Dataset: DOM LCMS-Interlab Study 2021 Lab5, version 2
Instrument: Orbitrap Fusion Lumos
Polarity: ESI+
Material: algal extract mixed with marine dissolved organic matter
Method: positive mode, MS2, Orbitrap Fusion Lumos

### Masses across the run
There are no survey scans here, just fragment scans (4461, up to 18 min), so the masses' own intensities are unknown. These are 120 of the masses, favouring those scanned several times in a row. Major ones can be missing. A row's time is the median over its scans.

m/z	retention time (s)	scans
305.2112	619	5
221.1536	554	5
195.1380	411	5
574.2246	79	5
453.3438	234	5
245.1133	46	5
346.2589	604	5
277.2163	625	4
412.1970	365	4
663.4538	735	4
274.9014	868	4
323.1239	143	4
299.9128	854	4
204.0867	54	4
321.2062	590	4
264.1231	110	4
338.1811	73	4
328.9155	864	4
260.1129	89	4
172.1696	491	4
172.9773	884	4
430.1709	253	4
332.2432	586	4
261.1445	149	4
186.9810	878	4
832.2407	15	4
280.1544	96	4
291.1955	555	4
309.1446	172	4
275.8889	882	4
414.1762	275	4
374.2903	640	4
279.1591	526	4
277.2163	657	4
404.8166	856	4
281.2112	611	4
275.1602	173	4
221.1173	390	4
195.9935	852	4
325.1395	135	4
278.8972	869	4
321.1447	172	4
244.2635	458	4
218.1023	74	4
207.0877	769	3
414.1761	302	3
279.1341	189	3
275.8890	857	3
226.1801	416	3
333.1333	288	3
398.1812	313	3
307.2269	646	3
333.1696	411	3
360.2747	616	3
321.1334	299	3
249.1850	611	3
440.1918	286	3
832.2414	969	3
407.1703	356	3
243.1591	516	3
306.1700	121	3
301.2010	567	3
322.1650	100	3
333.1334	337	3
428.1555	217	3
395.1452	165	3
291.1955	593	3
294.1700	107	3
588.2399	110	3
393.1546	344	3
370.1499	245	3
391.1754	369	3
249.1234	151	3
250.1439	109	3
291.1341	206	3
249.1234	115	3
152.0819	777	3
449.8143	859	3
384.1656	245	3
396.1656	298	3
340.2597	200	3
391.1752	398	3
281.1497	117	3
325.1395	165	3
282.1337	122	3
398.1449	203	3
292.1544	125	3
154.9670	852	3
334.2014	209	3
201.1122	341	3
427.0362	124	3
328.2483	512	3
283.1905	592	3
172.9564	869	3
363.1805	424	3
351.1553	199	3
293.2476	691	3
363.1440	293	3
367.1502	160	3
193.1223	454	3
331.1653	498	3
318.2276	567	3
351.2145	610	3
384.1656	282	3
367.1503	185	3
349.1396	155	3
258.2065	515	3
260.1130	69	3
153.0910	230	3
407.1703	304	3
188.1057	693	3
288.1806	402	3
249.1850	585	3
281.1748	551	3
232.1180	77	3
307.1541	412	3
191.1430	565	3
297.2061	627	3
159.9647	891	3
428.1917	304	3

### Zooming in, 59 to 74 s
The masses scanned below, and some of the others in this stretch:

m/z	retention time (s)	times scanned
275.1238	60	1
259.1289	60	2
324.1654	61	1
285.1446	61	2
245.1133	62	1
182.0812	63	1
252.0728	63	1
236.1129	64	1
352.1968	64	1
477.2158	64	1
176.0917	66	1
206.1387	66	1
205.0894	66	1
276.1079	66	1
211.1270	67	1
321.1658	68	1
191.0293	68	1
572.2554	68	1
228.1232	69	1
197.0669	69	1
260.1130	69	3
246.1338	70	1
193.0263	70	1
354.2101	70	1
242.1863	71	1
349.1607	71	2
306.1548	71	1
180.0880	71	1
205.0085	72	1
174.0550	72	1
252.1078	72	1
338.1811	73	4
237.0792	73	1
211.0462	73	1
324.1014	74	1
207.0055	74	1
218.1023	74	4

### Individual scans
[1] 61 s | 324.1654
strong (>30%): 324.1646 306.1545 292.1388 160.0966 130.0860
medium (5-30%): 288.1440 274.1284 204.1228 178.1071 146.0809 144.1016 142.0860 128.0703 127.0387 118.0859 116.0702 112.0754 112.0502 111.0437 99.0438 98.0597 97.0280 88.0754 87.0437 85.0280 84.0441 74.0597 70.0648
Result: Composition C13H26NO8+; not identified further. Confidence 1.00.
Assigned peaks: 70.0648 = C4H8N+; 74.0597 = C3H8NO+; 84.0441 = C4H6NO+; 85.0280 = C4H5O2+; 87.0437 = C4H7O2+; 88.0754 = C4H10NO+; 97.0280 = C5H5O2+; 98.0597 = C5H8NO+; 99.0438 = C5H7O2+; 111.0437 = C6H7O2+; 112.0754 = C6H10NO+; 116.0702 = C5H10NO2+; 118.0859 = C5H12NO2+; 127.0387 = C6H7O3+; 128.0703 = C6H10NO2+; 130.0860 = C6H12NO2+; 142.0860 = C7H12NO2+; 144.1016 = C7H14NO2+; 146.0809 = C6H12NO3+; 160.0966 = C7H14NO3+; 178.1071 = C7H16NO4+; 204.1228 = C9H18NO4+; 274.1284 = C12H20NO6+; 288.1440 = C13H22NO6+ loss of 2 H2O; 292.1388 = C12H22NO7+ loss of CH4O; 306.1545 = C13H24NO7+ loss of H2O; 324.1646 = C13H26NO8+ precursor

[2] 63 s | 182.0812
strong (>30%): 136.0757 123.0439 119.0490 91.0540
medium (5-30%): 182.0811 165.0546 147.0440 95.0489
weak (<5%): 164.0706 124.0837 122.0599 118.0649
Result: [M+H]+ of Tyrosine (C9H11NO3); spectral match. NC(Cc1ccc(O)cc1)C(=O)O.
Assigned peaks: 91.0540 = C7H7+ loss of C2H5NO3; 95.0489 = C6H7O+ loss of C3H5NO2; 118.0649 = C8H8N+ loss of CH2O2 + H2O; 119.0490 = C8H7O+ loss of CH5NO2; 123.0439 = C7H7O2+ loss of C2H5NO; 136.0757 = C8H10NO+ loss of CH2O2; 147.0440 = C9H7O2+ loss of H2O + NH3; 165.0546 = C9H9O3+ loss of NH3; 182.0811 = C9H12NO3+ precursor

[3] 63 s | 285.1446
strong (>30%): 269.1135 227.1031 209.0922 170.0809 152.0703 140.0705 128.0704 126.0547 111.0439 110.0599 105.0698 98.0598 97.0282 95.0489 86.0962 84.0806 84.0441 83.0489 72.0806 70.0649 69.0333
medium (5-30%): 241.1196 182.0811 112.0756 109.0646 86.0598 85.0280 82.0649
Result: [M+H]+ of C13H20N2O5, probably Palythene, CC=CNC1=C(OC)C(=NCC(=O)O)CC(O)(CO)C1. Confidence 0.70. Class: Carboxylic acids and derivatives. This scan alone may not settle the call.
Assigned peaks: 69.0333 = C4H5O+; 70.0649 = C4H8N+; 72.0806 = C4H10N+; 82.0649 = C5H8N+; 83.0489 = C5H7O+; 84.0441 = C4H6NO+; 84.0806 = C5H10N+; 85.0280 = C4H5O2+; 86.0598 = C4H8NO+; 86.0962 = C5H12N+; 95.0489 = C6H7O+; 97.0282 = C5H5O2+; 98.0598 = C5H8NO+; 105.0698 = C8H9+; 109.0646 = C7H9O+; 110.0599 = C6H8NO+; 111.0439 = C6H7O2+; 112.0756 = C6H10NO+; 126.0547 = C6H8NO2+; 128.0704 = C6H10NO2+; 140.0705 = C7H10NO2+; 152.0703 = C8H10NO2+; 170.0809 = C8H12NO3+; 182.0811 = C9H12NO3+; 209.0922 = C10H13N2O3+ loss of C3H8O2; 227.1031 = C10H15N2O4+ loss of C3H6O; 269.1135 = C12H17N2O5+ loss of CH4
Structure candidates for C13H20N2O5 [M+H]+, most likely first: Palythene, CC=CNC1=C(OC)C(=NCC(=O)O)CC(O)(CO)C1 70%; not listed 30%

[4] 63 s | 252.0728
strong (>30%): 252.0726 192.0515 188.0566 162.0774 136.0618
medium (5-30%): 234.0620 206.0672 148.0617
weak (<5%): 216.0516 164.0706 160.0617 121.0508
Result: [M+H]+ of C9H9N5O4, probably 2-(9H-purin-6-ylamino)butanedioic acid, O=C(O)CC(Nc1ncnc2[nH]cnc12)C(=O)O. Confidence 0.71. Class: Carboxylic acids and derivatives.
Assigned peaks: 136.0618 = C5H6N5+ protonated adenine; 148.0617 = C6H6N5+; 162.0774 = C7H8N5+ loss of C2H2O4; 188.0566 = C8H6N5O+ loss of CH2O2 + H2O; 192.0515 = C7H6N5O2+ (piece *C(Nc1ncnc2[nH]cnc12)C(=O)O); 206.0672 = C8H8N5O2+ loss of CH2O2; 234.0620 = C9H8N5O3+ loss of H2O; 252.0726 = C9H10N5O4+ precursor
Structure candidates for C9H9N5O4 [M+H]+, most likely first: 2-(9H-purin-6-ylamino)butanedioic acid, O=C(O)CC(Nc1ncnc2[nH]cnc12)C(=O)O 71%; not listed 29%

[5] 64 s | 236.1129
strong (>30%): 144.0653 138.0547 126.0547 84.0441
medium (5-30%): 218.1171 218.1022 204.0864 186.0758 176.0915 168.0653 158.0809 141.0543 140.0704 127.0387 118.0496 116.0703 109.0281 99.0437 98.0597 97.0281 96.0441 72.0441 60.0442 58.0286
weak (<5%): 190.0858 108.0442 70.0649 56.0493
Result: Likely Methyl 2-acetamido-2-deoxy-glucopyranoside, COC1OC(CO)C(O)C(O)C1NC(C)=O or a close isomer (C9H17NO6, [M+H]+). Confidence 0.75. Class: Organooxygen compounds.
Assigned peaks: 56.0493 = C3H6N+; 58.0286 = C2H4NO+; 60.0442 = C2H6NO+; 70.0649 = C4H8N+; 72.0441 = C3H6NO+; 84.0441 = C4H6NO+; 96.0441 = C5H6NO+; 97.0281 = C5H5O2+; 98.0597 = C5H8NO+; 99.0437 = C5H7O2+; 108.0442 = C6H6NO+; 109.0281 = C6H5O2+; 116.0703 = C5H10NO2+; 118.0496 = C4H8NO3+; 126.0547 = C6H8NO2+; 127.0387 = C6H7O3+; 138.0547 = C7H8NO2+; 140.0704 = C7H10NO2+; 141.0543 = C7H9O3+; 144.0653 = C6H10NO3+ loss of C3H8O3; 158.0809 = C7H12NO3+ loss of C2H6O3; 168.0653 = C8H10NO3+; 176.0915 = C7H14NO4+ loss of C2H4O2; 186.0758 = C8H12NO4+; 204.0864 = C8H14NO5+ loss of CH4O; 218.1022 = C9H16NO5+ loss of H2O

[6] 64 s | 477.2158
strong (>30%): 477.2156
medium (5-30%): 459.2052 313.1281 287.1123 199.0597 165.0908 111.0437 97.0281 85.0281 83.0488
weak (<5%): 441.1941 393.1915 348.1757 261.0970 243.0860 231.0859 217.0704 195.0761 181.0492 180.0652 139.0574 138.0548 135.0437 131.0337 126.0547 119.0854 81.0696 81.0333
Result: Precursor loses H2O to 459.2052, 2 H2O to 441.1941. Small ions: 165.0908 C10H13O2+, 138.0548 C7H8NO2+, 131.0337 C5H7O4+, 126.0547 C6H8NO2+, 119.0854 C9H11+, 111.0437 C6H7O2+, 97.0281 C5H5O2+, 85.0281 C4H5O2+, 83.0488 C5H7O+, 81.0696 C6H9+, 81.0333 C5H5O+.

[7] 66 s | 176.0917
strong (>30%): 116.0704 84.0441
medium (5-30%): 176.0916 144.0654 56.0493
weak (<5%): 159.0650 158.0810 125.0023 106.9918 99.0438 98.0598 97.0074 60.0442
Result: [M+H]+ of C7H13NO4; best candidate, uncertain: dimethyl 2-aminopentanedioate, COC(=O)CCC(N)C(=O)OC. Confidence 0.69. Class: Carboxylic acids and derivatives.
Assigned peaks: 56.0493 = C3H6N+; 84.0441 = C4H6NO+ loss of C3H8O3; 116.0704 = C5H10NO2+ loss of C2H4O2; 144.0654 = C6H10NO3+ loss of CH4O; 158.0810 = C7H12NO3+ loss of H2O; 159.0650 = C7H11O4+ loss of NH3; 176.0916 = C7H14NO4+ precursor
Structure candidates for C7H13NO4 [M+H]+, most likely first: dimethyl 2-aminopentanedioate, COC(=O)CCC(N)C(=O)OC 69%; not listed 31%

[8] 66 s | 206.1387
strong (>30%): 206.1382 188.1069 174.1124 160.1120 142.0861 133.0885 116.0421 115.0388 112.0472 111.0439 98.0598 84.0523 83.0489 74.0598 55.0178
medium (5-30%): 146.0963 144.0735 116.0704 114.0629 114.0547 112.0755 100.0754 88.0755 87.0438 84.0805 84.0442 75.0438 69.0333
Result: Best ion formula, uncertain: C9H20NO4+. Confidence 0.79.
Assigned peaks: 55.0178 = C3H3O+; 69.0333 = C4H5O+; 74.0598 = C3H8NO+; 75.0438 = C3H7O2+; 83.0489 = C5H7O+; 84.0442 = C4H6NO+; 84.0805 = C5H10N+; 87.0438 = C4H7O2+; 88.0755 = C4H10NO+; 98.0598 = C5H8NO+; 100.0754 = C5H10NO+; 111.0439 = C6H7O2+; 112.0755 = C6H10NO+; 116.0704 = C5H10NO2+ loss of C4H10O2; 133.0885 = C9H11N+•; 142.0861 = C7H12NO2+; 174.1124 = C8H16NO3+ loss of CH4O; 206.1382 = C9H20NO4+ precursor

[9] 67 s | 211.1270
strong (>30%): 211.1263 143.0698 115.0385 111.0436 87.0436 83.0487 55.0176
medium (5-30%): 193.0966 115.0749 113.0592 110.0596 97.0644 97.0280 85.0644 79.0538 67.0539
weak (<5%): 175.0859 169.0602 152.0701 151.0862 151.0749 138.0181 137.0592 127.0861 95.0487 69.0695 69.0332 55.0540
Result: Small ions: 79.0538 C6H7+, 67.0539 C5H7+.

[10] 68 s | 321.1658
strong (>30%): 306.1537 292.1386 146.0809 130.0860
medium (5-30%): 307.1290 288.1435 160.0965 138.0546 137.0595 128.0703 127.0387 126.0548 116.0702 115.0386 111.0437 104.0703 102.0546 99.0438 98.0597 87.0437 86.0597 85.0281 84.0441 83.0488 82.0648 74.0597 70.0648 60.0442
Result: Best ion formula, uncertain: C13H25N2O7+. Confidence 0.79.
Assigned peaks: 60.0442 = C2H6NO+; 70.0648 = C4H8N+; 74.0597 = C3H8NO+; 82.0648 = C5H8N+; 83.0488 = C5H7O+; 84.0441 = C4H6NO+; 85.0281 = C4H5O2+; 86.0597 = C4H8NO+; 87.0437 = C4H7O2+; 98.0597 = C5H8NO+; 99.0438 = C5H7O2+; 102.0546 = C4H8NO2+; 104.0703 = C4H10NO2+; 111.0437 = C6H7O2+; 115.0386 = C5H7O3+; 116.0702 = C5H10NO2+; 126.0548 = C6H8NO2+; 127.0387 = C6H7O3+; 128.0703 = C6H10NO2+; 130.0860 = C6H12NO2+; 137.0595 = C8H9O2+; 138.0546 = C7H8NO2+; 146.0809 = C6H12NO3+; 160.0965 = C7H14NO3+; 292.1386 = C12H22NO7+ loss of CH3N

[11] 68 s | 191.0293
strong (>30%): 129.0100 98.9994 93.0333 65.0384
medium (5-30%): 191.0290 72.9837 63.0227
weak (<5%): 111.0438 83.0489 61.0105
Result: Small ions: 93.0333 C6H5O+. Formula candidates: C8H12ClOS+ 0.10; C7H12O2PS+ 0.09.

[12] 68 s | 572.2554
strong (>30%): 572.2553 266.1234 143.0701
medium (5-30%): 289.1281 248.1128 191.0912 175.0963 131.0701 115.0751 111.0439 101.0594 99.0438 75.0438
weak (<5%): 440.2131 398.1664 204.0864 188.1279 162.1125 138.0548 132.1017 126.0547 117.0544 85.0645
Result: Best ion formula, uncertain: C23H42NO15+. Confidence 0.67.
Assigned peaks: 75.0438 = C3H7O2+; 99.0438 = C5H7O2+; 101.0594 = C5H9O2+; 111.0439 = C6H7O2+; 115.0751 = C6H11O2+; 131.0701 = C6H11O3+; 143.0701 = C7H11O3+; 175.0963 = C8H15O4+; 191.0912 = C8H15O5+; 248.1128 = C10H18NO6+; 266.1234 = C10H20NO7+; 289.1281 = C13H21O7+; 572.2553 = C23H42NO15+ precursor

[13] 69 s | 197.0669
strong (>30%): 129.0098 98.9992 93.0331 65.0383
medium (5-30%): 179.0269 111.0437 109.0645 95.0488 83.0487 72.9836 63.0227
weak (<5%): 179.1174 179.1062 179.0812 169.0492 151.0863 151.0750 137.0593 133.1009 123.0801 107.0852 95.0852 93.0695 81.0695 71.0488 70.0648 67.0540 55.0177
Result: Small ions: 95.0488 C6H7O+, 93.0331 C6H5O+, 65.0383 C5H5+, 63.0227 C5H3+.

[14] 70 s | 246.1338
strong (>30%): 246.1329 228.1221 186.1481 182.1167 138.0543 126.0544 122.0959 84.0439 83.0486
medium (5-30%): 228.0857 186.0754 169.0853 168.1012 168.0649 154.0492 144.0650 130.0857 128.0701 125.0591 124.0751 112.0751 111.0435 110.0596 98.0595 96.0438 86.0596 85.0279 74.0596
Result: C11H20NO5+; most likely C11H19NO5 as [M+H]+. No structure assigned. Confidence 0.85.
Assigned peaks: 74.0596 = C3H8NO+; 83.0486 = C5H7O+; 84.0439 = C4H6NO+; 85.0279 = C4H5O2+; 86.0596 = C4H8NO+; 96.0438 = C5H6NO+; 98.0595 = C5H8NO+; 110.0596 = C6H8NO+; 111.0435 = C6H7O2+; 112.0751 = C6H10NO+; 122.0959 = C8H12N+; 124.0751 = C7H10NO+; 125.0591 = C7H9O2+; 126.0544 = C6H8NO2+; 128.0701 = C6H10NO2+; 130.0857 = C6H12NO2+; 144.0650 = C6H10NO3+; 168.0649 = C8H10NO3+; 168.1012 = C9H14NO2+ loss of C2H6O3; 169.0853 = C9H13O3+ loss of C2H7NO2; 182.1167 = C10H16NO2+ loss of CH2O2 + H2O; 186.0754 = C8H12NO4+ loss of C3H8O; 228.1221 = C11H18NO4+ loss of H2O; 246.1329 = C11H20NO5+ precursor

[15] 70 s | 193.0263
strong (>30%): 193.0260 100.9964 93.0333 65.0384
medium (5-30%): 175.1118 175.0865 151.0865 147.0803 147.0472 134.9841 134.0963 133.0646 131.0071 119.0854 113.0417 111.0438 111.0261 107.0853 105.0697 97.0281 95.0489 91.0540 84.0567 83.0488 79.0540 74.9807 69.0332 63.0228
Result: Small ions: 111.0438 C6H7O2+, 97.0281 C5H5O2+, 95.0489 C6H7O+, 83.0488 C5H7O+, 79.0540 C6H7+, 69.0332 C4H5O+, 65.0384 C5H5+, 63.0228 C5H3+.

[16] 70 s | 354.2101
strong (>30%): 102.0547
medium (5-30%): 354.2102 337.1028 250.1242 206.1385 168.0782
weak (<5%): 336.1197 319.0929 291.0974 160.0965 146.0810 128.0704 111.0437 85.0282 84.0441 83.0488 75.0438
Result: Formula candidates: C19H32NO3S+ 0.52. The first would be C19H31NO3S as [M+H]+. If C19H32NO3S+: assigned product ions: 102.0547 C4H8NO2+, 84.0441 C4H6NO+.

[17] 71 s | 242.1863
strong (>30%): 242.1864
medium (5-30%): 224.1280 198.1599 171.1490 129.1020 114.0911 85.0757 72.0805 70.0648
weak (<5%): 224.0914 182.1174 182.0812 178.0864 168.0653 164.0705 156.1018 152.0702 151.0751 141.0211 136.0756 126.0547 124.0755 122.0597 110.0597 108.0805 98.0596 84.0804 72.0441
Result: Small ions: 171.1490 C9H19N2O+, 156.1018 C8H14NO2+, 129.1020 C6H13N2O+, 126.0547 C6H8NO2+, 124.0755 C7H10NO+, 114.0911 C6H12NO+, 110.0597 C6H8NO+, 108.0805 C7H10N+, 98.0596 C5H8NO+, 85.0757 C4H9N2+, 84.0804 C5H10N+, 72.0805 C4H10N+, 72.0441 C3H6NO+, 70.0648 C4H8N+. Formula candidates: C12H24N3O2+ 0.46.

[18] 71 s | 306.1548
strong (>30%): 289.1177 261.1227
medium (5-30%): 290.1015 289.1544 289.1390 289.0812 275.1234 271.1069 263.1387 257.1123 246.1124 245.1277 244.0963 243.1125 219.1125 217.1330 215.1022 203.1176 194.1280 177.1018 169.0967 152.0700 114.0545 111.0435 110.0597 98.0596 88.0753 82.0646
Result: Composition C13H24NO7+; not identified further. Possibly formed in the source.

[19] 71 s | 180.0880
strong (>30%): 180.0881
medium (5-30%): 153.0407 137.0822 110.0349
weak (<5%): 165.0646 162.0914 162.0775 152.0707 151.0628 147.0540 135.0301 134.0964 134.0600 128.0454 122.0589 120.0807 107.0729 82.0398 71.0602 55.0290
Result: [M+H]+ of C7H9N5O; best candidate, uncertain: CN(C)c1nc2nc[nH]c2c(=O)[nH]1. Confidence 0.50. Class: Imidazopyrimidines.
Assigned peaks: 71.0602 = C3H7N2+; 82.0398 = C3H4N3+ loss of C4H6N2O; 110.0349 = C4H4N3O+ loss of C3H6N2; 135.0301 = C5H3N4O+ loss of C2H7N; 137.0822 = C6H9N4+ loss of HNCO; 162.0775 = C7H8N5+ loss of H2O; 180.0881 = C7H10N5O+ precursor
Structure candidates for C7H9N5O [M+H]+, most likely first: CN(C)c1nc2nc[nH]c2c(=O)[nH]1 50%; not listed 50%

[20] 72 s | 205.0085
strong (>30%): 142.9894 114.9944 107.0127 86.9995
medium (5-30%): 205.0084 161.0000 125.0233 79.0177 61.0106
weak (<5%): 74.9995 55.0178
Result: Likely calcium adduct ion: CaC5H11NO3S+. Confidence 0.60.

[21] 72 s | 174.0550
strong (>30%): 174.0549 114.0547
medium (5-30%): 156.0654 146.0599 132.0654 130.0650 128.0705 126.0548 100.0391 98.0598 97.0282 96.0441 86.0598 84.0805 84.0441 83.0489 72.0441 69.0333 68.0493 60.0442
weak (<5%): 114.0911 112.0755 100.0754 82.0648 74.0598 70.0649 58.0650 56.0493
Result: Composition C10H8NO2+; not identified further.

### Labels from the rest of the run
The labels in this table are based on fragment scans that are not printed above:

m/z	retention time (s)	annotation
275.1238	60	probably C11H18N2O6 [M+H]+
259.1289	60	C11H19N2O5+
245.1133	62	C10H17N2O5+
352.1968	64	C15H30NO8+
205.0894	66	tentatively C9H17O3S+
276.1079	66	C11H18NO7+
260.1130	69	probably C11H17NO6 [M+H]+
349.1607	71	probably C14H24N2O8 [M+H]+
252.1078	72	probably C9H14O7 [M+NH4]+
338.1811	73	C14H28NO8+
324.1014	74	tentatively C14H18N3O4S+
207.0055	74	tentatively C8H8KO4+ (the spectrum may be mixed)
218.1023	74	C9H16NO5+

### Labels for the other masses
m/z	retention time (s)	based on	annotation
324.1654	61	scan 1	C13H26NO8+
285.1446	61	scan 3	likely Palythene, C13H20N2O5 [M+H]+
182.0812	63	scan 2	putatively Tyrosine, C9H11NO3 [M+H]+
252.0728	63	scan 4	likely 2-(9H-purin-6-ylamino)butanedioic acid, C9H9N5O4 [M+H]+
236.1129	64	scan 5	likely Methyl 2-acetamido-2-deoxy-glucopyranoside or an isomer, C9H17NO6 [M+H]+
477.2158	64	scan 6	not assigned
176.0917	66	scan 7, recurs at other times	tentatively dimethyl 2-aminopentanedioate, C7H13NO4 [M+H]+ (perhaps background, or a peak's tail)
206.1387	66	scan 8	tentatively C9H20NO4+
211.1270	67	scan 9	not assigned
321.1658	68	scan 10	tentatively C13H25N2O7+
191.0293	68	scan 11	not assigned
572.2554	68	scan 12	tentatively C23H42NO15+
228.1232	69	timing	probably [M+H-H2O]+ of the molecule that gives 246.1338 (C11H19NO5)
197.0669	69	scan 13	not assigned
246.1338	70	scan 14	probably C11H19NO5 [M+H]+
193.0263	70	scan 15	not assigned
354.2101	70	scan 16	not assigned
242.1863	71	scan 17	not assigned
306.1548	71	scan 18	probably C13H24NO7+
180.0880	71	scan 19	tentatively CN(C)c1nc2nc[nH]c2c(=O)[nH]1, C7H9N5O [M+H]+
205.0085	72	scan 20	probably a calcium adduct ion
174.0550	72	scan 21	probably C10H8NO2+
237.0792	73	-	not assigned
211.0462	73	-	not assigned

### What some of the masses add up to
- At 70 s, 2 masses probably come from one molecule, C11H19NO5: 246.1338 [M+H]+ and 228.1232 [M+H-H2O]+.